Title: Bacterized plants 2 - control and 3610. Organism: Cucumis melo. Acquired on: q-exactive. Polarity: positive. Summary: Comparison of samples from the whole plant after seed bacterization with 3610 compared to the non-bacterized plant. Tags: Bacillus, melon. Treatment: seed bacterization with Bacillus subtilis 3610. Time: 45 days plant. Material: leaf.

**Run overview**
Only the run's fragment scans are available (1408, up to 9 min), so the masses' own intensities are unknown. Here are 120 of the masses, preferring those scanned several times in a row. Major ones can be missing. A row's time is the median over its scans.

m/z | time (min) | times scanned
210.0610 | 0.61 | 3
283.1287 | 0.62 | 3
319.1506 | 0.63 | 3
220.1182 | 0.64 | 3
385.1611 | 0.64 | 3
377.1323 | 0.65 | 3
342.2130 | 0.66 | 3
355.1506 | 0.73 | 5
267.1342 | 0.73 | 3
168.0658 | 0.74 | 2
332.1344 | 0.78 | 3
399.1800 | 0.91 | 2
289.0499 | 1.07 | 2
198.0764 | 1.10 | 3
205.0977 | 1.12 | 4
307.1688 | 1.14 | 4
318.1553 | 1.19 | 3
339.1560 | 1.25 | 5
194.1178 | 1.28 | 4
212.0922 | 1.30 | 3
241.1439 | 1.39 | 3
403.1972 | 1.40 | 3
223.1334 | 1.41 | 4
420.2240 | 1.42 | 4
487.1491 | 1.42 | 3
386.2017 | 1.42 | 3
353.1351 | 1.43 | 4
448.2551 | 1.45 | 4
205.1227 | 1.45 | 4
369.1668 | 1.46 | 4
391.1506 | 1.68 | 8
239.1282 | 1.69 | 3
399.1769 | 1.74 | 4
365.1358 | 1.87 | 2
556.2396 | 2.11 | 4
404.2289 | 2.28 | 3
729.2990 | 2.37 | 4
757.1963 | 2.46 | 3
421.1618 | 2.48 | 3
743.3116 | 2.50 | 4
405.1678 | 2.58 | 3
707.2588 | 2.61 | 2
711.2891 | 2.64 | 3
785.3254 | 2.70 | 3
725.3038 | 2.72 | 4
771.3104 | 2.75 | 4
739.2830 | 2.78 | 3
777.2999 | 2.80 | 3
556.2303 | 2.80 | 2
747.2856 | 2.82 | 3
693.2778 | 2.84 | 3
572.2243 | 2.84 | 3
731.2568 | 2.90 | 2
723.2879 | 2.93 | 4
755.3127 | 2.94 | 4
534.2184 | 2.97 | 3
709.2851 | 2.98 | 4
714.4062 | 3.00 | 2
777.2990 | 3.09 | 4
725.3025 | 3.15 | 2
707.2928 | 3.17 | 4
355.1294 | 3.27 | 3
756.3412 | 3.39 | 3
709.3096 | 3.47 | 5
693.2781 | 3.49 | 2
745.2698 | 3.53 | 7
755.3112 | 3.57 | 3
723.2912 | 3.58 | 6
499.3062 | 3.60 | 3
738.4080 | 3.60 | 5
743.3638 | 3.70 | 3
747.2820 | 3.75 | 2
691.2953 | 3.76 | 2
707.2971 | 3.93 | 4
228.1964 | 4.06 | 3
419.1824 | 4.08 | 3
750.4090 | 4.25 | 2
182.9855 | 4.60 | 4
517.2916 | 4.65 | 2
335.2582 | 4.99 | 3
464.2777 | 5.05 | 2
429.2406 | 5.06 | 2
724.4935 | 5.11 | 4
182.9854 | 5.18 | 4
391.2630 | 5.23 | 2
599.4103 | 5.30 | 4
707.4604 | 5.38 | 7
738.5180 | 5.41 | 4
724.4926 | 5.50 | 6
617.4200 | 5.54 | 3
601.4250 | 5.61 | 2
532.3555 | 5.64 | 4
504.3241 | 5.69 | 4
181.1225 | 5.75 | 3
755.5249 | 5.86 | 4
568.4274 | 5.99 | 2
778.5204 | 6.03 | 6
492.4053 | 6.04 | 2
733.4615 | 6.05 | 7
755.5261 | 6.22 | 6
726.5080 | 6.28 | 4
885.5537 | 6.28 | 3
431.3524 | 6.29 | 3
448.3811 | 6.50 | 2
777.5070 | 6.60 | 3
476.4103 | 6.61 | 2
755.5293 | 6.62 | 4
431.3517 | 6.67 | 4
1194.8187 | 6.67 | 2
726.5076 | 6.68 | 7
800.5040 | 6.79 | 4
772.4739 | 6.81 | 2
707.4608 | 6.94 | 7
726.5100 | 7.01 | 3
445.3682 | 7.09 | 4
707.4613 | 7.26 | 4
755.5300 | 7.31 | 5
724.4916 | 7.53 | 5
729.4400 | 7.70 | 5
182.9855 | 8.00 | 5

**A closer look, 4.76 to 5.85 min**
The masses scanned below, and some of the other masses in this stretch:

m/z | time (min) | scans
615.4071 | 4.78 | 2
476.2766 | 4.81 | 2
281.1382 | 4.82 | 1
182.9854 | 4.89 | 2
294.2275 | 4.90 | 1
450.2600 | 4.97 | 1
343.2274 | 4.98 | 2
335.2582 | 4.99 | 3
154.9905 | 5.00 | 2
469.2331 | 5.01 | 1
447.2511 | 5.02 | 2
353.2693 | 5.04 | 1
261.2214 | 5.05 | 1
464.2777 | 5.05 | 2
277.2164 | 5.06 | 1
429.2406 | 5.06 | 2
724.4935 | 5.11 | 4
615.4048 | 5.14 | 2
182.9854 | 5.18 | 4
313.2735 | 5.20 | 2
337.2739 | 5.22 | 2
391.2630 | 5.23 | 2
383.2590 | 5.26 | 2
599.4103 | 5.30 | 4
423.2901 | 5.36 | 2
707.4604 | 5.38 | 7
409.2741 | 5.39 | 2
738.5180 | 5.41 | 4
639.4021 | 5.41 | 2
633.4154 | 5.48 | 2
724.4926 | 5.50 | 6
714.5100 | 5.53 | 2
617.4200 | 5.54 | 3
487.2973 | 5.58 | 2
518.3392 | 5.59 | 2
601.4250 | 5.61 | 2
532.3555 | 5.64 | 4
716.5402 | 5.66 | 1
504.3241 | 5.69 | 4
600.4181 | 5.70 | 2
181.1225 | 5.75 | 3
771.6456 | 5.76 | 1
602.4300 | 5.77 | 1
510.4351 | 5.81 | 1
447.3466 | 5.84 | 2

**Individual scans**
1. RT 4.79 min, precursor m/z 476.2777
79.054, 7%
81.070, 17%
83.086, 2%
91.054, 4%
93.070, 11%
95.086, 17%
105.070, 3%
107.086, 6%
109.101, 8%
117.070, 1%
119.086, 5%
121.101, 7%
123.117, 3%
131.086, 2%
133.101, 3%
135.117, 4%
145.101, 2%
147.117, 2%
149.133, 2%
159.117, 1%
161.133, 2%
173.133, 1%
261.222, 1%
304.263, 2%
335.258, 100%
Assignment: Lipid: LPE 18:3 (C23H42NO7P, [M+H]+).
Peak formulas, by exact mass: 79.054: C6H7+ | 81.070: C6H9+ | 93.070: C7H9+ | 95.086: C7H11+ | 107.086: C8H11+ | 109.101: C8H13+ | 119.086: C9H11+ | 121.101: C9H13+ | 135.117: C10H15+ | 335.258: C21H35O3+

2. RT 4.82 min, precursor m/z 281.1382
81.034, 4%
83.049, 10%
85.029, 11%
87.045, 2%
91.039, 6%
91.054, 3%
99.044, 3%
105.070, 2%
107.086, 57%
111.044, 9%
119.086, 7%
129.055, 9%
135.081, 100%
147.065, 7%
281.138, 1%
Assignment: Ion formula C15H21O5+; adduct and structure open. Estimated probability 0.99.
Peak formulas, by exact mass: 81.034: C5H5O+ | 83.049: C5H7O+ | 85.029: C4H5O2+ | 91.039: C3H7O3+ | 107.086: C8H11+ | 111.044: C6H7O2+ | 119.086: C9H11+ | 129.055: C6H9O3+ | 135.081: C9H11O+ | 147.065: C6H11O4+ | 281.138: C15H21O5+ precursor
Candidates for C15H22O6 [M+H-H2O]+, with the chance of each: Cc1ccc(C2OC(CO)C(O)C(C(O)CO)O2)cc1C: 0.09 | Cc1ccc(C2OCC(O)C(C(O)C(O)CO)O2)c(C)c1: 0.05 | none of these: 0.86

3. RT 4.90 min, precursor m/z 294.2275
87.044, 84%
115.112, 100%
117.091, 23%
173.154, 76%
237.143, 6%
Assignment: C14H32NO5+; most likely C14H28O5 as [M+NH4]+. No structure assigned. Estimated probability 0.97.
Peak formulas, by exact mass: 87.044: C4H7O2+ | 115.112: C7H15O+ | 117.091: C6H13O2+ | 173.154: C10H21O2+
Candidates for C14H28O5 [M+NH4]+, with the chance of each: 2-[2-(2-butoxypropoxy)propoxy]propyl formate, CCCCOC(C)COC(C)COC(C)COC=O: 0.09 | CCCCOCC(C)OCC(C)OCC(C)OC=O (in silico): 0.07 | CCCCOCCCOCCCOCCCOC=O (in silico): 0.03 | 2-[2-(2-butan-2-yloxypropoxy)propoxy]propyl formate, CCC(C)OC(C)COC(C)COC(C)COC=O: 0.03 | none of these: 0.78

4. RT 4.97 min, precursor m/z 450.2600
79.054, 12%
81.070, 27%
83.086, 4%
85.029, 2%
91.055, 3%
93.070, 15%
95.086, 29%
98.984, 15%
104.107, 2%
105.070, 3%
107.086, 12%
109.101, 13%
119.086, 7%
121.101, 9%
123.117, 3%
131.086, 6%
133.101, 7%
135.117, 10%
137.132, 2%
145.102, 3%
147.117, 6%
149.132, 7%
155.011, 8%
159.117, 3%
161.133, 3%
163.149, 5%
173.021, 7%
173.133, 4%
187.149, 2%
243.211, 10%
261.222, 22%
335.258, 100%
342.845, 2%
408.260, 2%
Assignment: Ion formula C21H41NO7P+; adduct and structure open. Estimated probability 0.99.
Peak formulas, by exact mass: 79.054: C6H7+ | 81.070: C6H9+ | 93.070: C7H9+ | 95.086: C7H11+ | 98.984: H4O4P+ | 107.086: C8H11+ | 109.101: C8H13+ | 119.086: C9H11+ | 121.101: C9H13+ | 131.086: C10H11+ | 133.101: C10H13+ | 135.117: C10H15+ | 147.117: C11H15+ | 149.132: C11H17+ | 155.011: C3H8O5P+ | 163.149: C12H19+ | 173.021: C3H10O6P+ | 243.211: C18H27+ | 261.222: C18H29O+

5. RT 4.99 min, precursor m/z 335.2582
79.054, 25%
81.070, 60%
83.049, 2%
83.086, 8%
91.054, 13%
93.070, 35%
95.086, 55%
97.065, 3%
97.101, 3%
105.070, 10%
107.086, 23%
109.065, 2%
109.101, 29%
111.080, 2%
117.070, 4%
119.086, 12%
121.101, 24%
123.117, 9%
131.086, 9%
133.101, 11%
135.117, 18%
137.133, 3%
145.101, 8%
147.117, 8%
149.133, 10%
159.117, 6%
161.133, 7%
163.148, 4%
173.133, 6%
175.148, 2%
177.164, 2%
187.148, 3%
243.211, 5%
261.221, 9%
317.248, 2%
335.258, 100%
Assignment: Ion formula C21H35O3+; adduct and structure open. Estimated probability 1.00.
Peak formulas, by exact mass: 79.054: C6H7+ | 81.070: C6H9+ | 83.086: C6H11+ | 91.054: C7H7+ | 93.070: C7H9+ | 95.086: C7H11+ | 97.065: C6H9O+ | 97.101: C7H13+ | 105.070: C8H9+ | 107.086: C8H11+ | 109.101: C8H13+ | 117.070: C9H9+ | 119.086: C9H11+ | 121.101: C9H13+ | 123.117: C9H15+ | 131.086: C10H11+ | 133.101: C10H13+ | 135.117: C10H15+ | 137.133: C10H17+ | 145.101: C11H13+ | 147.117: C11H15+ | 149.133: C11H17+ | 159.117: C12H15+ | 161.133: C12H17+ | 163.148: C12H19+ | 173.133: C13H17+ | 187.148: C14H19+ | 243.211: C18H27+ (loss of C3H8O3) | 261.221: C18H29O+ (loss of C3H6O2) | 317.248: C21H33O2+ (loss of H2O) | 335.258: C21H35O3+ precursor

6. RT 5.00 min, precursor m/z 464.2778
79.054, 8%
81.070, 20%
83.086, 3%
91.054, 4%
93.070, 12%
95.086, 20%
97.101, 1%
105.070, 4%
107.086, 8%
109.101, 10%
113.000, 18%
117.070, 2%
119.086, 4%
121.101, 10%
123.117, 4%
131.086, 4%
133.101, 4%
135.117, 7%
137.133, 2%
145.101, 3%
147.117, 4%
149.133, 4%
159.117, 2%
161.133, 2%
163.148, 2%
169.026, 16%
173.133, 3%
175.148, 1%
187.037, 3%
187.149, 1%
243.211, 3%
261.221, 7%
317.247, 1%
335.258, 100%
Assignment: Ion formula C22H43NO7P+; adduct and structure open. Estimated probability 1.00.
Peak formulas, by exact mass: 79.054: C6H7+ | 81.070: C6H9+ | 91.054: C7H7+ | 93.070: C7H9+ | 95.086: C7H11+ | 107.086: C8H11+ | 109.101: C8H13+ | 113.000: CH6O4P+ | 119.086: C9H11+ | 121.101: C9H13+ | 131.086: C10H11+ | 133.101: C10H13+ | 135.117: C10H15+ | 149.133: C11H17+ | 169.026: C4H10O5P+ | 261.221: C18H29O+ | 335.258: C21H35O3+

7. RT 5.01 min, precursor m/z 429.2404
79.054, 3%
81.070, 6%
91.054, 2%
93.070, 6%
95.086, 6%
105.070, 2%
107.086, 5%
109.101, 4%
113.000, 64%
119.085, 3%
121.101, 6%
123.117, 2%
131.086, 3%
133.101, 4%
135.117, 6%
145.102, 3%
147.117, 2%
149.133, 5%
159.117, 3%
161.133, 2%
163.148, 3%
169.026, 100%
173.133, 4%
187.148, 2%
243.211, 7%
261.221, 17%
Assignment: Ion formula C22H38O6P+; adduct and structure open. Another ion of the same compound would help confirm this. Estimated probability 0.95.
Peak formulas, by exact mass: 81.070: C6H9+ | 93.070: C7H9+ | 95.086: C7H11+ | 107.086: C8H11+ | 113.000: CH6O4P+ | 121.101: C9H13+ | 135.117: C10H15+ | 149.133: C11H17+ | 169.026: C4H10O5P+ | 243.211: C18H27+ | 261.221: C18H29O+

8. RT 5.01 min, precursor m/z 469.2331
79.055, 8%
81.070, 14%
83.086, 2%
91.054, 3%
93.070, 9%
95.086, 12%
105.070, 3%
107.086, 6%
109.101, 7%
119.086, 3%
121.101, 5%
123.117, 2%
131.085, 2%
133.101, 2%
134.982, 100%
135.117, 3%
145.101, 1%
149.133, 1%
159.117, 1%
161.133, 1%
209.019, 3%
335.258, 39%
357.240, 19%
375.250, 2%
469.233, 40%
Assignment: C22H39NaO7P+; most likely C22H39O7P as [M+Na]+. No structure assigned. Estimated probability 0.98.
Peak formulas, by exact mass: 79.055: C6H7+ | 81.070: C6H9+ | 93.070: C7H9+ | 95.086: C7H11+ | 107.086: C8H11+ | 109.101: C8H13+ | 121.101: C9H13+ | 134.982: CH5NaO4P+ | 335.258: C21H35O3+ | 469.233: C22H39NaO7P+ precursor

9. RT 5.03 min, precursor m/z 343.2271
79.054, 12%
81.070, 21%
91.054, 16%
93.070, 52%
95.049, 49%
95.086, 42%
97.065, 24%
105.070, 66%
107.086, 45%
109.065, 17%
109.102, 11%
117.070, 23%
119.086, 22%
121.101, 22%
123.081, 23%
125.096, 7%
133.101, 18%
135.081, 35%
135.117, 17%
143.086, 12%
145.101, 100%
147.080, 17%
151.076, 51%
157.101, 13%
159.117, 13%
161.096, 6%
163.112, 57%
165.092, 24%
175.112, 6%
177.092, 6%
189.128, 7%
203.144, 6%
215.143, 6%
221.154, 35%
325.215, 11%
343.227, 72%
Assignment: Ion formula C22H31O3+; adduct and structure open. Estimated probability 1.00.
Peak formulas, by exact mass: 79.054: C6H7+ | 81.070: C6H9+ | 91.054: C7H7+ | 93.070: C7H9+ | 95.049: C6H7O+ | 95.086: C7H11+ | 97.065: C6H9O+ | 105.070: C8H9+ | 107.086: C8H11+ | 109.065: C7H9O+ | 109.102: C8H13+ | 117.070: C9H9+ | 119.086: C9H11+ | 121.101: C9H13+ | 123.081: C8H11O+ | 125.096: C8H13O+ | 133.101: C10H13+ | 135.081: C9H11O+ | 135.117: C10H15+ | 143.086: C11H11+ | 145.101: C11H13+ | 147.080: C10H11O+ | 151.076: C9H11O2+ | 157.101: C12H13+ | 159.117: C12H15+ | 161.096: C11H13O+ | 163.112: C11H15O+ | 165.092: C10H13O2+ | 175.112: C12H15O+ | 177.092: C11H13O2+ | 189.128: C13H17O+ | 203.144: C14H19O+ | 215.143: C15H19O+ | 221.154: C14H21O2+ | 325.215: C22H29O2+ (loss of H2O) | 343.227: C22H31O3+ precursor

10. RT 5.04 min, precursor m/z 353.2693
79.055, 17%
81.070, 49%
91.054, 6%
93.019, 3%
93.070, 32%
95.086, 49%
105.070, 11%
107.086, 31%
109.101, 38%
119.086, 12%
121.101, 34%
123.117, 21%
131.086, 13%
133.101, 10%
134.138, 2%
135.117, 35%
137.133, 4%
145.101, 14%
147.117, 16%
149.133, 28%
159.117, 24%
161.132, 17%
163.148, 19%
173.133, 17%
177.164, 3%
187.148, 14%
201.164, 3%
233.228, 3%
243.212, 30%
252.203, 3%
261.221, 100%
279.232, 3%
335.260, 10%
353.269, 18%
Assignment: Ion formula C21H37O4+; adduct and structure open. Estimated probability 1.00. Likely class: Fatty Acyls.
Peak formulas, by exact mass: 79.055: C6H7+ | 81.070: C6H9+ | 91.054: C7H7+ | 93.070: C7H9+ | 95.086: C7H11+ | 105.070: C8H9+ | 107.086: C8H11+ | 109.101: C8H13+ | 119.086: C9H11+ | 121.101: C9H13+ | 123.117: C9H15+ | 131.086: C10H11+ | 133.101: C10H13+ | 135.117: C10H15+ | 137.133: C10H17+ | 145.101: C11H13+ | 147.117: C11H15+ | 149.133: C11H17+ | 159.117: C12H15+ | 161.132: C12H17+ | 163.148: C12H19+ | 173.133: C13H17+ | 187.148: C14H19+ | 243.212: C18H27+ | 261.221: C18H29O+ (loss of C3H8O3) | 353.269: C21H37O4+ precursor

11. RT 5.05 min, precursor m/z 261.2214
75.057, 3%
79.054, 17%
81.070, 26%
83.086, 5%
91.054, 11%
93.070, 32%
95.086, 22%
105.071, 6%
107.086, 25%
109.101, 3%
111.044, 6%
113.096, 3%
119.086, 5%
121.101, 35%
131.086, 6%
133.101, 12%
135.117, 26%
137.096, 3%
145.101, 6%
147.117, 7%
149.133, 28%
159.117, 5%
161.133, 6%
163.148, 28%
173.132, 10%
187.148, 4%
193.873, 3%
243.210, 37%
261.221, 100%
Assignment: Ion formula C18H29O+; adduct and structure open. Estimated probability 1.00.
Peak formulas, by exact mass: 79.054: C6H7+ | 81.070: C6H9+ | 83.086: C6H11+ | 91.054: C7H7+ | 93.070: C7H9+ | 95.086: C7H11+ | 105.071: C8H9+ | 107.086: C8H11+ | 109.101: C8H13+ | 113.096: C7H13O+ | 119.086: C9H11+ | 121.101: C9H13+ | 131.086: C10H11+ | 133.101: C10H13+ | 135.117: C10H15+ | 137.096: C9H13O+ | 145.101: C11H13+ | 147.117: C11H15+ | 149.133: C11H17+ | 159.117: C12H15+ | 161.133: C12H17+ | 163.148: C12H19+ (loss of C6H10O) | 173.132: C13H17+ (loss of C5H12O) | 187.148: C14H19+ (loss of C4H10O) | 243.210: C18H27+ (loss of H2O) | 261.221: C18H29O+ precursor

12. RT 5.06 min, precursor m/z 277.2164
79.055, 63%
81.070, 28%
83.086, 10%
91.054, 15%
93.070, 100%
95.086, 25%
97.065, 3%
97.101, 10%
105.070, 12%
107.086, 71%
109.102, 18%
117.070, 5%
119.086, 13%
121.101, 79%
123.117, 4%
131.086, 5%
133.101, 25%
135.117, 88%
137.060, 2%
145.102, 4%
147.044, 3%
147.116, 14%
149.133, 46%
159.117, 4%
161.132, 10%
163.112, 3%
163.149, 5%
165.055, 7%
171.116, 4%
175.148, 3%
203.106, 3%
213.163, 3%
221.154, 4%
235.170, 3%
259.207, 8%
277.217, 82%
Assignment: Ion formula C18H29O2+; adduct and structure open. Estimated probability 1.00.
Peak formulas, by exact mass: 79.055: C6H7+ | 81.070: C6H9+ | 83.086: C6H11+ | 91.054: C7H7+ | 93.070: C7H9+ | 95.086: C7H11+ | 97.101: C7H13+ | 105.070: C8H9+ | 107.086: C8H11+ | 109.102: C8H13+ | 117.070: C9H9+ | 119.086: C9H11+ | 121.101: C9H13+ | 123.117: C9H15+ | 131.086: C10H11+ | 133.101: C10H13+ | 135.117: C10H15+ | 147.116: C11H15+ | 149.133: C11H17+ | 159.117: C12H15+ | 161.132: C12H17+ | 163.149: C12H19+ | 277.217: C18H29O2+ precursor

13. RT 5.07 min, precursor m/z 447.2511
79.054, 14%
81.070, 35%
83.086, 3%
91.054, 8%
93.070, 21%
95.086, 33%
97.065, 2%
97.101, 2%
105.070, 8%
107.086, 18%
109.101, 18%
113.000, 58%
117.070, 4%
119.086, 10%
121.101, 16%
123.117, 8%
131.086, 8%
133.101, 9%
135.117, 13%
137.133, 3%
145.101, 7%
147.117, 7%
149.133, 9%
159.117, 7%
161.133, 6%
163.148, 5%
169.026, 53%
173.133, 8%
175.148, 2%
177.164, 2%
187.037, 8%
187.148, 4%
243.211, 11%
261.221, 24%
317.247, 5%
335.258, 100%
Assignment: Elutes with scan 8, and the two masses fit one molecule, C22H39O7P, as [M+Na]+ there and [M+H]+ here. The ion is then C22H40O7P+.
Peak formulas, by exact mass: 79.054: C6H7+ | 81.070: C6H9+ | 91.054: C7H7+ | 93.070: C7H9+ | 95.086: C7H11+ | 105.070: C8H9+ | 107.086: C8H11+ | 109.101: C8H13+ | 113.000: CH6O4P+ | 119.086: C9H11+ | 121.101: C9H13+ | 123.117: C9H15+ | 131.086: C10H11+ | 133.101: C10H13+ | 135.117: C10H15+ | 145.101: C11H13+ | 147.117: C11H15+ | 149.133: C11H17+ | 159.117: C12H15+ | 161.133: C12H17+ | 163.148: C12H19+ | 169.026: C4H10O5P+ | 173.133: C13H17+ | 187.037: C4H12O6P+ | 243.211: C18H27+ | 261.221: C18H29O+ | 317.247: C21H33O2+ | 335.258: C21H35O3+
Candidates for C22H39O7P [M+H]+, with the chance of each: CCC=CCC=CCC=CCCCCCCCC(=O)OCC(O)COP(=O)(O)OC (in silico): 0.11 | CCC=CCC=CCC=CCCCCCCCC(=O)OC(CO)COP(=O)(O)OC (in silico): 0.04 | none of these: 0.85

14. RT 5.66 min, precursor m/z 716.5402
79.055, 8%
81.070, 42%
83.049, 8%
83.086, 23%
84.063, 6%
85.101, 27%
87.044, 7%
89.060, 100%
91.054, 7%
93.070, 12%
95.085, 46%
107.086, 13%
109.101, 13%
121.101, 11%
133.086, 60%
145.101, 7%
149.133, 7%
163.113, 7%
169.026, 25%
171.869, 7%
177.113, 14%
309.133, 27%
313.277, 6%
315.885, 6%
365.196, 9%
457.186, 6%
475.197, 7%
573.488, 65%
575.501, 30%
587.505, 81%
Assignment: By mass alone: 163.113 C11H15O+, 149.133 C11H17+, 145.101 C11H13+, 133.086 C6H13O3+, 121.101 C9H13+, 109.101 C8H13+, 107.086 C8H11+, 95.085 C7H11+, 93.070 C7H9+, 91.054 C7H7+, 89.060 C4H9O2+, 87.044 C4H7O2+, 85.101 C6H13+, 83.086 C6H11+, 83.049 C5H7O+, 81.070 C6H9+, 79.055 C6H7+. No confident formula. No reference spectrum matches.

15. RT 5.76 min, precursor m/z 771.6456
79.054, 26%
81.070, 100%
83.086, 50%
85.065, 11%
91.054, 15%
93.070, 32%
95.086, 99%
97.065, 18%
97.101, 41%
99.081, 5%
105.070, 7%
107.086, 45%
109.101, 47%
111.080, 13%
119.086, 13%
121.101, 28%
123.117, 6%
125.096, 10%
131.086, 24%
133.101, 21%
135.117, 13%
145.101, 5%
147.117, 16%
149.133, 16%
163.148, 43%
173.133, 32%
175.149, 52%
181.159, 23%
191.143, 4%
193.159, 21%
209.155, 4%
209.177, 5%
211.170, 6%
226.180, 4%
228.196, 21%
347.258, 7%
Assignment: By mass alone: 173.133 C13H17+, 163.148 C12H19+, 149.133 C11H17+, 147.117 C11H15+, 145.101 C11H13+, 135.117 C10H15+, 133.101 C10H13+, 131.086 C10H11+, 125.096 C8H13O+, 123.117 C9H15+, 121.101 C9H13+, 119.086 C9H11+, 111.080 C7H11O+, 109.101 C8H13+, 107.086 C8H11+, 105.070 C8H9+, 97.101 C7H13+, 97.065 C6H9O+, 95.086 C7H11+, 93.070 C7H9+, 91.054 C7H7+, 85.065 C5H9O+, 83.086 C6H11+, 81.070 C6H9+, 79.054 C6H7+. No confident formula. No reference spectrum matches.

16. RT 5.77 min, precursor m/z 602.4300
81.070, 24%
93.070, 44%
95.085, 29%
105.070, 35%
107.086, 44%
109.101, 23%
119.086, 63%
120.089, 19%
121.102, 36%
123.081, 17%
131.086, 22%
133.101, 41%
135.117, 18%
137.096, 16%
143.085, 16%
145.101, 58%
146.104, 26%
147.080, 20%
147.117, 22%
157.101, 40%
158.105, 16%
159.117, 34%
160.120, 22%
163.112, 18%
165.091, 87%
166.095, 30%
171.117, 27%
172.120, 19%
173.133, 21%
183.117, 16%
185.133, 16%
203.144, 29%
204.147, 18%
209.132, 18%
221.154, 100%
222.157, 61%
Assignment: Ion formula C40H57O4+; adduct and structure open. Estimated probability 0.98. Likely class: Prenol lipids. What was isolated is the M+1 isotope of that ion.

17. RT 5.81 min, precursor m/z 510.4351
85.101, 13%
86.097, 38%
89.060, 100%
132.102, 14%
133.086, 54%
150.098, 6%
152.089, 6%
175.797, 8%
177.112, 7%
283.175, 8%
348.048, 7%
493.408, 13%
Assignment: Best ion formula, uncertain: C27H60NO7+. Estimated probability 0.66.
Peak formulas, by exact mass: 85.101: C6H13+ | 283.175: C12H27O7+

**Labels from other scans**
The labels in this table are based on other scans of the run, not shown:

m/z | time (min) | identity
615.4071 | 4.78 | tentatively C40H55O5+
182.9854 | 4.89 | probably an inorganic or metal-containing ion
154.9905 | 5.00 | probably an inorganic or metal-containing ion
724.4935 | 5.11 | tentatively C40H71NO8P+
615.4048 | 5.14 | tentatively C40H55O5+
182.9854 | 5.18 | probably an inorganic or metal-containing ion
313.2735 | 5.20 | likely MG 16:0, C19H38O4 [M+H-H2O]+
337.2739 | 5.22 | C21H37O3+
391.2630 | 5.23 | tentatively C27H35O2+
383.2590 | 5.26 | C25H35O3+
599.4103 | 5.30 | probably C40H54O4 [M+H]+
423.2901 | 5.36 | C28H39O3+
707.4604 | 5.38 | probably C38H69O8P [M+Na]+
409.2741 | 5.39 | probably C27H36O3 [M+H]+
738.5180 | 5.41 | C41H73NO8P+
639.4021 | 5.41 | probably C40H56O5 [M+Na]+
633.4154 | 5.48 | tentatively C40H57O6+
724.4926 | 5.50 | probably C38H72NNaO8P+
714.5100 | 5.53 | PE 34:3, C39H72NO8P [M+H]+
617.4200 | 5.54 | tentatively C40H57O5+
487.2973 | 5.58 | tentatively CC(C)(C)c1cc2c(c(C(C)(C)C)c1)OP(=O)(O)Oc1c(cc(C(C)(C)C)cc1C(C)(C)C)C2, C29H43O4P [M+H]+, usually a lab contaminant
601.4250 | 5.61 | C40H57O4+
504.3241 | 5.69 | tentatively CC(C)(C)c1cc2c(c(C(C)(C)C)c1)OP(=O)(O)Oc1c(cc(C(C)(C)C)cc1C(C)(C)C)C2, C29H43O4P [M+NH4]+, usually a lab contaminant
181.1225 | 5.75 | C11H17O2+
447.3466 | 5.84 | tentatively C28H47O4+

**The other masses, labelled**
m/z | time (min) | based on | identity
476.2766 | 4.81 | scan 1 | LPE 18:3, C23H42NO7P [M+H]+
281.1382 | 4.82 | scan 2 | C15H21O5+
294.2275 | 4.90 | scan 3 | probably C14H28O5 [M+NH4]+
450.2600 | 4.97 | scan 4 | C21H41NO7P+
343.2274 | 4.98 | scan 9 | C22H31O3+
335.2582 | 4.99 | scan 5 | C21H35O3+
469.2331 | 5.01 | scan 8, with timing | probably [M+Na]+ of the molecule that gives 447.2511 (C22H39O7P)
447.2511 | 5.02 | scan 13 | probably C22H39O7P [M+H]+
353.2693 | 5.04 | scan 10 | C21H37O4+
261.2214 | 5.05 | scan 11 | C18H29O+
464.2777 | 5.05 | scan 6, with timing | probably [M+NH4]+ of the molecule that gives 447.2511 (C22H39O7P)
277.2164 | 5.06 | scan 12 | C18H29O2+
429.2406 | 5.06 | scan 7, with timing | probably [M+H-H2O]+ of the molecule that gives 447.2511 (C22H39O7P)
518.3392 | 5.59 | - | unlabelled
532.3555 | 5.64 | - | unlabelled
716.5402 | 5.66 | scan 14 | unlabelled
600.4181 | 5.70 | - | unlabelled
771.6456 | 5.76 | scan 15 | unlabelled
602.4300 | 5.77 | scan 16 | perhaps an isotope peak of C40H57O4+
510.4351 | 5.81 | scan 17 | tentatively C27H60NO7+

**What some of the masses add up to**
- At 5.02 min, 4 masses probably come from one molecule, C22H39O7P: 447.2511 [M+H]+, 469.2331 [M+Na]+, 464.2777 [M+NH4]+ and 429.2406 [M+H-H2O]+.